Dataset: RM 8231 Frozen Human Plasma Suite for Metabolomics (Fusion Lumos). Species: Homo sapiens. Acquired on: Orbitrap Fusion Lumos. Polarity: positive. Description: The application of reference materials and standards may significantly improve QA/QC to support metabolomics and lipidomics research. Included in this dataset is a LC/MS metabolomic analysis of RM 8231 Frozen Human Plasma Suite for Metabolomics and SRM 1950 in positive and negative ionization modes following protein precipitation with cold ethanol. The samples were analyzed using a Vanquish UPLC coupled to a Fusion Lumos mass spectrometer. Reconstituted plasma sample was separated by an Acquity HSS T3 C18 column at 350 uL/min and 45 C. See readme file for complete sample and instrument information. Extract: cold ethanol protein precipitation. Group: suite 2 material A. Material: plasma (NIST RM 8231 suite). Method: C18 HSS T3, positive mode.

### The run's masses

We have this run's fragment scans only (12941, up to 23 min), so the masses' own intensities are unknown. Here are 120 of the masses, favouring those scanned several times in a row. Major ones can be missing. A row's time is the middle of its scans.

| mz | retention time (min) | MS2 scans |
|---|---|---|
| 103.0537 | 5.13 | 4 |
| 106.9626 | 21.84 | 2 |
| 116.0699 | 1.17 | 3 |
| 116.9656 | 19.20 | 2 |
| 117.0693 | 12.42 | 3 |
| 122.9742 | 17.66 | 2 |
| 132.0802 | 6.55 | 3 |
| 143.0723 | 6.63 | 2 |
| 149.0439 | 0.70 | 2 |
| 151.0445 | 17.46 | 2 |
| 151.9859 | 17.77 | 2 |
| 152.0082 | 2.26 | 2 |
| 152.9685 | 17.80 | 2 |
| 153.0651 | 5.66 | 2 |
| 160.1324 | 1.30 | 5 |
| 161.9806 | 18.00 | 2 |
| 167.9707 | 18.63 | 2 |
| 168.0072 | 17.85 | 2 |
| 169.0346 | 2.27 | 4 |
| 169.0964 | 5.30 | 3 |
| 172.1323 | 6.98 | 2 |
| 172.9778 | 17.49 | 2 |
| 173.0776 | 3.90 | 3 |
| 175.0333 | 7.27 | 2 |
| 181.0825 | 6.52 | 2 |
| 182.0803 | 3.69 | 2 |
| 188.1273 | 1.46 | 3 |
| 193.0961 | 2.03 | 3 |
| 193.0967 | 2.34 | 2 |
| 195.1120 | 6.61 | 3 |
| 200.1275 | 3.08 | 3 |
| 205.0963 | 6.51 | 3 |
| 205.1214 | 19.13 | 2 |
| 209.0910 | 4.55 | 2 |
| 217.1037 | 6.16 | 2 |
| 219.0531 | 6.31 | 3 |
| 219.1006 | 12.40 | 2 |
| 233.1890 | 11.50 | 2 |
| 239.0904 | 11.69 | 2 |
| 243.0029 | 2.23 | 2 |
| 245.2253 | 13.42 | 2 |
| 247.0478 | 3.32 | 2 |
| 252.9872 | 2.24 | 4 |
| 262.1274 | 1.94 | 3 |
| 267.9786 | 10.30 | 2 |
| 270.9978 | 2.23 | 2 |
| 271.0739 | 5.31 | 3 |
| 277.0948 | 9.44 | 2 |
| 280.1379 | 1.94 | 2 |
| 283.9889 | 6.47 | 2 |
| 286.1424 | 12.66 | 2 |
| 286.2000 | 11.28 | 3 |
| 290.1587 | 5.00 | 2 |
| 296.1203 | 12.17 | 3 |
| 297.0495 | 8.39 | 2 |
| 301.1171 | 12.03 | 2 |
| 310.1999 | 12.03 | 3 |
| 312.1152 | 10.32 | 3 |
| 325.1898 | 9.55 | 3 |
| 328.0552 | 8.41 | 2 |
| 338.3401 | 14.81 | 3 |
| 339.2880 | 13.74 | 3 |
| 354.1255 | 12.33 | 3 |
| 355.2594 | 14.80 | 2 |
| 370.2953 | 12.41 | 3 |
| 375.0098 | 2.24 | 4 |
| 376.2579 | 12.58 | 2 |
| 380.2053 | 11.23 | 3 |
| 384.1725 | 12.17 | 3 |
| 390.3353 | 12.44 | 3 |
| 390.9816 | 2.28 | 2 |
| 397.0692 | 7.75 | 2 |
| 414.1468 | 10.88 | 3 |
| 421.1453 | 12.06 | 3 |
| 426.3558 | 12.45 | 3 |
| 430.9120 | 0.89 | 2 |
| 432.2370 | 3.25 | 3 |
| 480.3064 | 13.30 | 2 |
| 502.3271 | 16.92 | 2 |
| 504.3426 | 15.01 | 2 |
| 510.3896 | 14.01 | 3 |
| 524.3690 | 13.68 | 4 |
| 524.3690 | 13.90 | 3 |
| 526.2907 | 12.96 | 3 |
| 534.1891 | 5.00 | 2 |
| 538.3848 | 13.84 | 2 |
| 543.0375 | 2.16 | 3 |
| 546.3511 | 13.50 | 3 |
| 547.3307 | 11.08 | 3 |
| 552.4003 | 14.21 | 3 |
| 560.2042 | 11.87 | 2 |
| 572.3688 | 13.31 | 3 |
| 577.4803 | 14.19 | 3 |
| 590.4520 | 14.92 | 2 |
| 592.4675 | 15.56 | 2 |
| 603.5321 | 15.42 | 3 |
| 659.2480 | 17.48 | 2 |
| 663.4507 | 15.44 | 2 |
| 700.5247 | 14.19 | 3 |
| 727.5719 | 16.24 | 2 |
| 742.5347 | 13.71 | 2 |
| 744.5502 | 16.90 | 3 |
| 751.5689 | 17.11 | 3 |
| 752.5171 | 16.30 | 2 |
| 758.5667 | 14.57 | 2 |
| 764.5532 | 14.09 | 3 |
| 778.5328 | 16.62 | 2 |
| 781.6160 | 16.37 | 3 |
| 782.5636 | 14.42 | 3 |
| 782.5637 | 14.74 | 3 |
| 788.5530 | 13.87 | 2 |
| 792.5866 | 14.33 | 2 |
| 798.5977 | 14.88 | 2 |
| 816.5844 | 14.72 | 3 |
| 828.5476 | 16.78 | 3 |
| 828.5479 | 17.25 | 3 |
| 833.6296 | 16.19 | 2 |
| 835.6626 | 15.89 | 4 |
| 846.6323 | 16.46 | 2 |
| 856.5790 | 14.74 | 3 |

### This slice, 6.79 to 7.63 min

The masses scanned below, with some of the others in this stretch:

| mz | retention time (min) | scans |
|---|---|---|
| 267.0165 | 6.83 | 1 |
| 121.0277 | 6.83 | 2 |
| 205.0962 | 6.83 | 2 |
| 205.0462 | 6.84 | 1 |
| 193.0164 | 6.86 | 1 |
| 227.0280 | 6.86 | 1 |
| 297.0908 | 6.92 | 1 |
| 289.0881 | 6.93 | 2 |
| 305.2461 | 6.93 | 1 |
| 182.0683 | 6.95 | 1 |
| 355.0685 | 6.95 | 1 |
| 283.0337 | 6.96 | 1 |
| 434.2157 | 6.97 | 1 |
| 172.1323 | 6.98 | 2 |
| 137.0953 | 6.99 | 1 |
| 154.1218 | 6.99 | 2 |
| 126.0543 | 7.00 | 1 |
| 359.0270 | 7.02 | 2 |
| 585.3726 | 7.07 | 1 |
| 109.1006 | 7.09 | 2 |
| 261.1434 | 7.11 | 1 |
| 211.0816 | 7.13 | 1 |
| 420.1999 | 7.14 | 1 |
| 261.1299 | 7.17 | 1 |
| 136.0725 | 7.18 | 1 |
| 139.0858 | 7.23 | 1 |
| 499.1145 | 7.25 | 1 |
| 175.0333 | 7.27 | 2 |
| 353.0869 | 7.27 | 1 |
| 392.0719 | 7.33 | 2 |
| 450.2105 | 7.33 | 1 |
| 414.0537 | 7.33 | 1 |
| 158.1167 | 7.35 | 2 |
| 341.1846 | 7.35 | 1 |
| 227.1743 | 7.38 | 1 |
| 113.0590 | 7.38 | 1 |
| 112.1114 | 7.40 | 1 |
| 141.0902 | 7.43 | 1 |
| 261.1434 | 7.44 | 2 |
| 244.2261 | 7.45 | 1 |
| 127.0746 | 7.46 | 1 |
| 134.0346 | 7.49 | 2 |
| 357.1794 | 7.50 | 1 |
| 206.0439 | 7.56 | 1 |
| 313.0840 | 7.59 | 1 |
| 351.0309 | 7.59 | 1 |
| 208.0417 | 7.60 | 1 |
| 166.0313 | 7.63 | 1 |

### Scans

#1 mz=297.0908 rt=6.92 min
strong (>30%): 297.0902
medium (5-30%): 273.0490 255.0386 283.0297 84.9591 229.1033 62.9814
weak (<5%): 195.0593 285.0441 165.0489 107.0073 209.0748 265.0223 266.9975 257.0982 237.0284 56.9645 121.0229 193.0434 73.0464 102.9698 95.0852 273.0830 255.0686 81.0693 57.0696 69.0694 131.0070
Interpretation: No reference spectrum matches. No formula scored well. Precursor loses C5H8O4 to 165.0489. Small ions: 95.0852 C7H11+.

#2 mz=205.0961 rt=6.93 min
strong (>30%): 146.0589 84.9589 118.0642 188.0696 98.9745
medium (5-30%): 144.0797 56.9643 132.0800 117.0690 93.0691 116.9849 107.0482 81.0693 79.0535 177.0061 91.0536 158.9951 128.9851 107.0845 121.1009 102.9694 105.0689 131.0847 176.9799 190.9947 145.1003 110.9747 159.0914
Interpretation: Tentatively Tryptophan, NC(Cc1c[nH]c2ccccc12)C(=O)O (C11H12N2O2, [M+H]+). Confidence 0.59.
Chance of each structure for C11H12N2O2 [M+H]+: 0.59 Tryptophan, NC(Cc1c[nH]c2ccccc12)C(=O)O | 0.41 something else
Assigned peaks: 188.0696: C11H10NO2+ (NH3 lost) | 159.0914: C10H11N2+ (CH2O2 lost) | 146.0589: C9H8NO+ (C2H5NO lost) | 144.0797: C10H10N+ (CH3NO2 lost) | 132.0800: C9H10N+ (C2H3NO2 lost) | 131.0847: C10H11+ (CH2N2O2 lost) | 121.1009: C9H13+ (C2N2O2 lost) | 118.0642: C8H8N+ (C3H5NO2 lost) | 117.0690: C9H9+ (C2H4N2O2 lost) | 107.0845: C8H11+ (C3H2N2O2 lost) | 107.0482: C7H7O+ (C4H6N2O lost) | 105.0689: C8H9+ | 93.0691: C7H9+ | 91.0536: C7H7+ | 81.0693: C6H9+ | 79.0535: C6H7+

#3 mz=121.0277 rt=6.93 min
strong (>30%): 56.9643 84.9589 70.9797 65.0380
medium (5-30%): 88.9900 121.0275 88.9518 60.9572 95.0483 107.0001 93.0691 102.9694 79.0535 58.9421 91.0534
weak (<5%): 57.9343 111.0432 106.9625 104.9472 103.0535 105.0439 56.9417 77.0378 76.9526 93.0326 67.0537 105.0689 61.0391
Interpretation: Probably not a sample metabolite as such: calcium adduct ion, CaCH9N2O2+. Confidence 0.55.

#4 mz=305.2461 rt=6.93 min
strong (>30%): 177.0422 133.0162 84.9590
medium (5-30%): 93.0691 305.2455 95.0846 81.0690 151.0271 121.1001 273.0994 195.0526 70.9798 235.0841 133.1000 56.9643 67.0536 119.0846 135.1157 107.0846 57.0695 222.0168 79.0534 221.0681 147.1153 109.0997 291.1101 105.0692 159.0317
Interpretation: Tentative composition C20H33O2+. Much of the strong signal is not assigned to this ion.

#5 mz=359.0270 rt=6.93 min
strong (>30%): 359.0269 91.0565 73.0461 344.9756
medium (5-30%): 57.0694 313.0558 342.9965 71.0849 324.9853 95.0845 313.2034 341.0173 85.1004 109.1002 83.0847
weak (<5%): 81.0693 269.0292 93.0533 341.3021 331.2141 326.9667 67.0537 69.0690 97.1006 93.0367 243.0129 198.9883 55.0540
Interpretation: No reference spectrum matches. No formula scored well. Small ions: 109.1002 C8H13+, 95.0845 C7H11+, 85.1004 C6H13+, 83.0847 C6H11+, 81.0693 C6H9+, 71.0849 C5H11+, 57.0694 C4H9+.

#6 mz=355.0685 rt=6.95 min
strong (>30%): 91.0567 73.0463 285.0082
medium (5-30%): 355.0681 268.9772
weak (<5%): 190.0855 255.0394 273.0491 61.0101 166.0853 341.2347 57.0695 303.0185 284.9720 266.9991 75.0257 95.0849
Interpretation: Reads as siloxane background ion. Confidence 0.95.

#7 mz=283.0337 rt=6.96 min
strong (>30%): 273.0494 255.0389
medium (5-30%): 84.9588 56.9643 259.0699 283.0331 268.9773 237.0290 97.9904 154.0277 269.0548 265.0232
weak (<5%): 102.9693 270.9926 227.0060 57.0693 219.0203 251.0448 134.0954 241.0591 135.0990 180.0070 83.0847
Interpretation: Probably not a sample metabolite as such: calcium adduct ion, CaC8H11N4O5+. Confidence 0.64.

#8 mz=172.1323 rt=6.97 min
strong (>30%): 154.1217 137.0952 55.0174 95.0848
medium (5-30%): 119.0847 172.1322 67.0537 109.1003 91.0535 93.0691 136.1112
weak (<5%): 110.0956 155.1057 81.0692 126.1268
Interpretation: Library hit: gabapentin; C9H17NO2; [M+H]+; C1CCCC(CN)(CC(=O)O)C1. Regioisomers cannot be ruled out by MS2.
Assigned peaks: 172.1322: C9H18NO2+ precursor | 155.1057: C9H15O2+ (NH3 lost) | 154.1217: C9H16NO+ (H2O lost) | 137.0952: C9H13O+ (H2O + NH3 lost) | 136.1112: C9H14N+ (2 H2O lost) | 126.1268: C8H16N+ (CH2O2 lost) | 119.0847: C9H11+ (2 H2O + NH3 lost) | 110.0956: C7H12N+ (C2H6O2 lost) | 109.1003: C8H13+ (CH5NO2 lost) | 95.0848: C7H11+ (C2H7NO2 lost) | 93.0691: C7H9+ | 91.0535: C7H7+ | 81.0692: C6H9+ (C3H9NO2 lost) | 67.0537: C5H7+ | 55.0174: C3H3O+

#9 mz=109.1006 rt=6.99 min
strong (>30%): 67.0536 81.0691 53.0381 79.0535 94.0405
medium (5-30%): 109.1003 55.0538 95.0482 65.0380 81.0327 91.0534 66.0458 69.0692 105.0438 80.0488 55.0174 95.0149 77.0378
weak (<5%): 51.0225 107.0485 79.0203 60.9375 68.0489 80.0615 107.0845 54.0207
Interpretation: Ion formula C8H13+; adduct and structure open. Possibly formed in the source. Confidence 0.99.
Assigned peaks: 109.1003: C8H13+ precursor | 81.0691: C6H9+ (C2H4 lost) | 79.0535: C6H7+ (C2H6 lost) | 69.0692: C5H9+ (C3H4 lost) | 67.0536: C5H7+ (C3H6 lost) | 65.0380: C5H5+ (C3H8 lost) | 55.0538: C4H7+ (C4H6 lost) | 53.0381: C4H5+ (C4H8 lost)

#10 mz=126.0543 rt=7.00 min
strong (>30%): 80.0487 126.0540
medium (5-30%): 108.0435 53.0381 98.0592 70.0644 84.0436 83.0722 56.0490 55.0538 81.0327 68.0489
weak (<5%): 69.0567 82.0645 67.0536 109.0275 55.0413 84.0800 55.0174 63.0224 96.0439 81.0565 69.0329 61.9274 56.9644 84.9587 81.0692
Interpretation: Ion formula C6H8NO2+; adduct and structure open. Possibly formed in the source. Confidence 1.00.
Assigned peaks: 126.0540: C6H8NO2+ precursor | 108.0435: C6H6NO+ (H2O lost) | 98.0592: C5H8NO+ (CO lost) | 84.0436: C4H6NO+ (C2H2O lost) | 82.0645: C5H8N+ (CO2 lost) | 81.0327: C5H5O+ (CH3NO lost) | 80.0487: C5H6N+ (CH2O2 lost) | 70.0644: C4H8N+ (C2O2 lost) | 68.0489: C4H6N+ (C2H2O2 lost) | 67.0536: C5H7+ (CHNO2 lost) | 56.0490: C3H6N+ (C3H2O2 lost) | 55.0538: C4H7+ (C2HNO2 lost) | 53.0381: C4H5+ (C2H3NO2 lost)

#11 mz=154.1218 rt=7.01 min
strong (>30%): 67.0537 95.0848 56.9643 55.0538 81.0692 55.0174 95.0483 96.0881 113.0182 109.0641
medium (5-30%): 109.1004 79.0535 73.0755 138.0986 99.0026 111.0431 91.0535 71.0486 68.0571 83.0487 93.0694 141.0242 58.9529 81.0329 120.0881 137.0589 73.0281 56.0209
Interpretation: Ion formula C9H16NO+; adduct and structure open. Confidence 0.99.
Chance of each structure: 0.10 gabapentin, NCC1(CC(=O)O)CCCCC1 as [M+H-H2O]+ | 0.04 Gabapentin-lactam, O=C1CC2(CCCCC2)CN1 as [M+H]+ | 0.04 1-azaspiro[4.5]decan-2-one, O=C1CCC2(CCCCC2)N1 as [M+H]+ | 0.82 something else
Assigned peaks: 109.1004: C8H13+ (CH3NO lost) | 109.0641: C7H9O+ (C2H7N lost) | 95.0848: C7H11+ (C2H5NO lost) | 95.0483: C6H7O+ (C3H9N lost) | 93.0694: C7H9+ (C2H7NO lost) | 91.0535: C7H7+ | 83.0487: C5H7O+ (C4H9N lost) | 81.0692: C6H9+ (C3H7NO lost) | 81.0329: C5H5O+ (C4H11N lost) | 79.0535: C6H7+ (C3H9NO lost) | 71.0486: C4H7O+ (C5H9N lost) | 67.0537: C5H7+ (C4H9NO lost) | 55.0538: C4H7+ (C5H9NO lost) | 55.0174: C3H3O+ (C6H13N lost)

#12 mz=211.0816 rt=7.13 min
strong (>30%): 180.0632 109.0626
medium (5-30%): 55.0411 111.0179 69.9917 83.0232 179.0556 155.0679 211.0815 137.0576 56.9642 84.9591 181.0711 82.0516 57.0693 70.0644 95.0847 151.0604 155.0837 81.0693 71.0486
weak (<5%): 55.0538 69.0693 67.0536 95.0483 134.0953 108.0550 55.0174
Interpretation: Ion C8H11N4O3+, likely [M+H]+ of C8H10N4O3; structure open. Confidence 0.80.
Assigned peaks: 211.0815: C8H11N4O3+ precursor | 181.0711: C7H9N4O2+ (CH2O lost) | 180.0632: C7H8N4O2+• | 179.0556: C7H7N4O2+ (CH4O lost) | 155.0679: C6H9N3O2+• | 151.0604: C6H7N4O+ (C2H4O2 lost) | 137.0576: C6H7N3O+• | 111.0179: C4H3N2O2+ | 109.0626: C5H7N3+• | 83.0232: C3H3N2O+ | 81.0693: C6H9+ | 71.0486: C4H7O+ | 70.0644: C4H8N+ | 69.9917: C2NO2+ | 69.0693: C5H9+ | 57.0693: C4H9+ | 55.0538: C4H7+

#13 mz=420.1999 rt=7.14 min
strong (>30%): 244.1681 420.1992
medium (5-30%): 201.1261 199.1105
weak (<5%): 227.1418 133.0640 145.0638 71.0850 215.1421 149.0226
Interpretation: Ion formula C22H30NO7+; adduct and structure open. Confidence 1.00. Class: Morphinans.
Assigned peaks: 420.1992: C22H30NO7+ precursor | 244.1681: C16H22NO+ | 227.1418: C16H19O+ | 201.1261: C14H17O+ | 199.1105: C14H15O+ | 133.0640: C9H9O+

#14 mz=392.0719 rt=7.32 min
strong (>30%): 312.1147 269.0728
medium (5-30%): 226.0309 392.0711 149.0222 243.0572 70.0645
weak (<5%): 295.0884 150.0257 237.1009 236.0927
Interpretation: Ion C17H18N3O4S2+, likely [M+H]+ of C17H17N3O4S2; structure open. Confidence 0.99. Class: Benzothiazepines.
Chance of each structure for C17H17N3O4S2 [M+H]+: 0.22 O=S(=O)(O)Oc1ccc2c(c1)Sc1ccccc1C(N1CCNCC1)=N2 (in silico) | 0.78 something else
Assigned peaks: 392.0711: C17H18N3O4S2+ precursor | 312.1147: C17H18N3OS+ (SO3 lost) | 295.0884: C17H15N2OS+ (H3NO3S lost) | 269.0728: C15H13N2OS+ | 243.0572: C13H11N2OS+ | 226.0309: C13H8NOS+ | 149.0222: C8H5O3+ | 70.0645: C4H8N+

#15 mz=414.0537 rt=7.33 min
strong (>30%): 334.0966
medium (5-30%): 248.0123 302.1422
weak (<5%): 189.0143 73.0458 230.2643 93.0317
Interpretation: Comes out with scan 14, and the two masses fit one molecule, C17H17N3O4S2, as [M+H]+ there and [M+Na]+ here. So this ion is probably C17H17N3NaO4S2+.
Assigned peaks: 334.0966: C17H17N3NaOS+ (SO3 lost)

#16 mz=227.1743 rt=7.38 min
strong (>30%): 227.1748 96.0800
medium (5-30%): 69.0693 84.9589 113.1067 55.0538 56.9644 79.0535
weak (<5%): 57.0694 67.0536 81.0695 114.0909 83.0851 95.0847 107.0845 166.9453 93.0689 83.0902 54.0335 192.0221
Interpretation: Ion formula C12H23N2O2+; adduct and structure open. Confidence 0.97.
Assigned peaks: 227.1748: C12H23N2O2+ precursor | 114.0909: C6H12NO+ | 113.1067: C6H13N2+ | 107.0845: C8H11+ | 96.0800: C6H10N+ | 95.0847: C7H11+ | 93.0689: C7H9+ | 83.0851: C6H11+ | 81.0695: C6H9+ | 79.0535: C6H7+ | 69.0693: C5H9+ | 67.0536: C5H7+ | 57.0694: C4H9+ | 55.0538: C4H7+

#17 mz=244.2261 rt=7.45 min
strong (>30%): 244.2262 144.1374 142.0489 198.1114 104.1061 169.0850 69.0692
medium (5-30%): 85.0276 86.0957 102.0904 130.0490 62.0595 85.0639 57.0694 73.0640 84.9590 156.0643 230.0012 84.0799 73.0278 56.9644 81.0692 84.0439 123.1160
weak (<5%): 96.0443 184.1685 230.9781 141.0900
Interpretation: Ion C14H30NO2+, likely [M+H]+ of C14H29NO2; structure open. Confidence 0.94.
Assigned peaks: 244.2262: C14H30NO2+ precursor | 184.1685: C11H22NO+ (C3H8O lost) | 144.1374: C8H18NO+ | 123.1160: C9H15+ | 104.1061: C5H14NO+ | 102.0904: C5H12NO+ | 86.0957: C5H12N+ | 85.0639: C5H9O+ | 85.0276: C4H5O2+ | 84.0799: C5H10N+ | 84.0439: C4H6NO+ | 81.0692: C6H9+ | 73.0640: C4H9O+ | 73.0278: C3H5O2+ | 69.0692: C5H9+ | 62.0595: C2H8NO+ | 57.0694: C4H9+

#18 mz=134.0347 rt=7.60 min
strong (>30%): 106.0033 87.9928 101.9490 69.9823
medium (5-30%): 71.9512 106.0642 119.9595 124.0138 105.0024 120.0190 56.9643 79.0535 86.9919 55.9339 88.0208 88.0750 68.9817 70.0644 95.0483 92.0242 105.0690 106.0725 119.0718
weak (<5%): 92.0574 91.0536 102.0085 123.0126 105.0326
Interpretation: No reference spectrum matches. No formula scored well. Precursor loses C2H4 to 106.0033, C2H6O to 87.9928. Small ions: 95.0483 C6H7O+, 79.0535 C6H7+, 70.0644 C4H8N+.

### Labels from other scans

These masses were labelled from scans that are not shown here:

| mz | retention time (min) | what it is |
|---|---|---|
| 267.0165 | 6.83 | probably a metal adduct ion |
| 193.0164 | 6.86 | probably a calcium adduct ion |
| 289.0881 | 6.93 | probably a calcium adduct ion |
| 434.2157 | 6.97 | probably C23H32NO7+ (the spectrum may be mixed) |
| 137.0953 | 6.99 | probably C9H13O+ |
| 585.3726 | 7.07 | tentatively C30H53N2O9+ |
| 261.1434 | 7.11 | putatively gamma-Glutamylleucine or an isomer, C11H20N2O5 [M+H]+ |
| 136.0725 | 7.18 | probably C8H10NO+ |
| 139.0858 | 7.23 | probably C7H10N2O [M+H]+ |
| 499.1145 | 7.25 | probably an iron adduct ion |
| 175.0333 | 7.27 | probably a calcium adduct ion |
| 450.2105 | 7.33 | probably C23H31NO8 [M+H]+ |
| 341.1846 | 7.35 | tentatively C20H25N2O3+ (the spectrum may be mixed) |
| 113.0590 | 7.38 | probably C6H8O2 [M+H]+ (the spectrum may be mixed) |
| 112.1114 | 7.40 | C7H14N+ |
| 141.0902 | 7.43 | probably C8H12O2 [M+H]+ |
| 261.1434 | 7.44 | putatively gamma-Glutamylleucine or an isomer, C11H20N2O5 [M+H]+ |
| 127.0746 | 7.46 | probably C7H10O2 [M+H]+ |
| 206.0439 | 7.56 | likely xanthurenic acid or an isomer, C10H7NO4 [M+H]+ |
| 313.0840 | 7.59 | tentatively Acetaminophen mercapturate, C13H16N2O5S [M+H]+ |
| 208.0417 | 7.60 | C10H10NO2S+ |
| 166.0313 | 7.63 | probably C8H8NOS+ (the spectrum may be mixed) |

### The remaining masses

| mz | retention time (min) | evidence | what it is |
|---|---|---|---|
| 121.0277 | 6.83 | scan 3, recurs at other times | probably a calcium adduct ion (perhaps background, or a peak's tail) |
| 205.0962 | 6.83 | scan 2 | tentatively Tryptophan, C11H12N2O2 [M+H]+ |
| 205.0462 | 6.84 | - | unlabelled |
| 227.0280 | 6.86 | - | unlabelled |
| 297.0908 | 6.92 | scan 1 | unlabelled |
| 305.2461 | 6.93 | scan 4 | tentatively C20H33O2+ (the spectrum may be mixed) |
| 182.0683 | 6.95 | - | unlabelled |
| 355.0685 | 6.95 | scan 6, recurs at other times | probably a siloxane background ion (perhaps background, or a peak's tail) |
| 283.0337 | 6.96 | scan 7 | probably a calcium adduct ion |
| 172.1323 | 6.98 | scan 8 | putatively gabapentin, C9H17NO2 [M+H]+ |
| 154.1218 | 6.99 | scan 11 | C9H16NO+ |
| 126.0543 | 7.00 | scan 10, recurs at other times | C6H8NO2+ (perhaps background, or a peak's tail) |
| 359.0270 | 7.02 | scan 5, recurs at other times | unlabelled (perhaps background, or a peak's tail) |
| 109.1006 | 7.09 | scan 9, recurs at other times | C8H13+ (perhaps background, or a peak's tail) |
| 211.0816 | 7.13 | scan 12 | probably C8H10N4O3 [M+H]+ |
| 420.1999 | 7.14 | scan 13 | C22H30NO7+ |
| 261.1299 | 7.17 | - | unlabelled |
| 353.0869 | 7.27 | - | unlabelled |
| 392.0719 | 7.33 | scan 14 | probably C17H17N3O4S2 [M+H]+ |
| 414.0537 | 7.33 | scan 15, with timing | probably [M+Na]+ of the molecule that gives 392.0719 (C17H17N3O4S2) |
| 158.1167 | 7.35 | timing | probably [M+NH4]+ of the molecule that gives 141.0902 (C8H12O2) |
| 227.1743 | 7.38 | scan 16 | C12H23N2O2+ |
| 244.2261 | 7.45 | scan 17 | probably C14H29NO2 [M+H]+ |
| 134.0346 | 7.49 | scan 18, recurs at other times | unlabelled (perhaps background, or a peak's tail) |
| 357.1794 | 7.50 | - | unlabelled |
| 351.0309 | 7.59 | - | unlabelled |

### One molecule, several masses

- At 7.33 min, 2 masses probably come from one molecule, C17H17N3O4S2: 392.0719 [M+H]+ and 414.0537 [M+Na]+.
- At 7.43 min, 2 masses probably come from one molecule, C8H12O2: 141.0902 [M+H]+ and 158.1167 [M+NH4]+.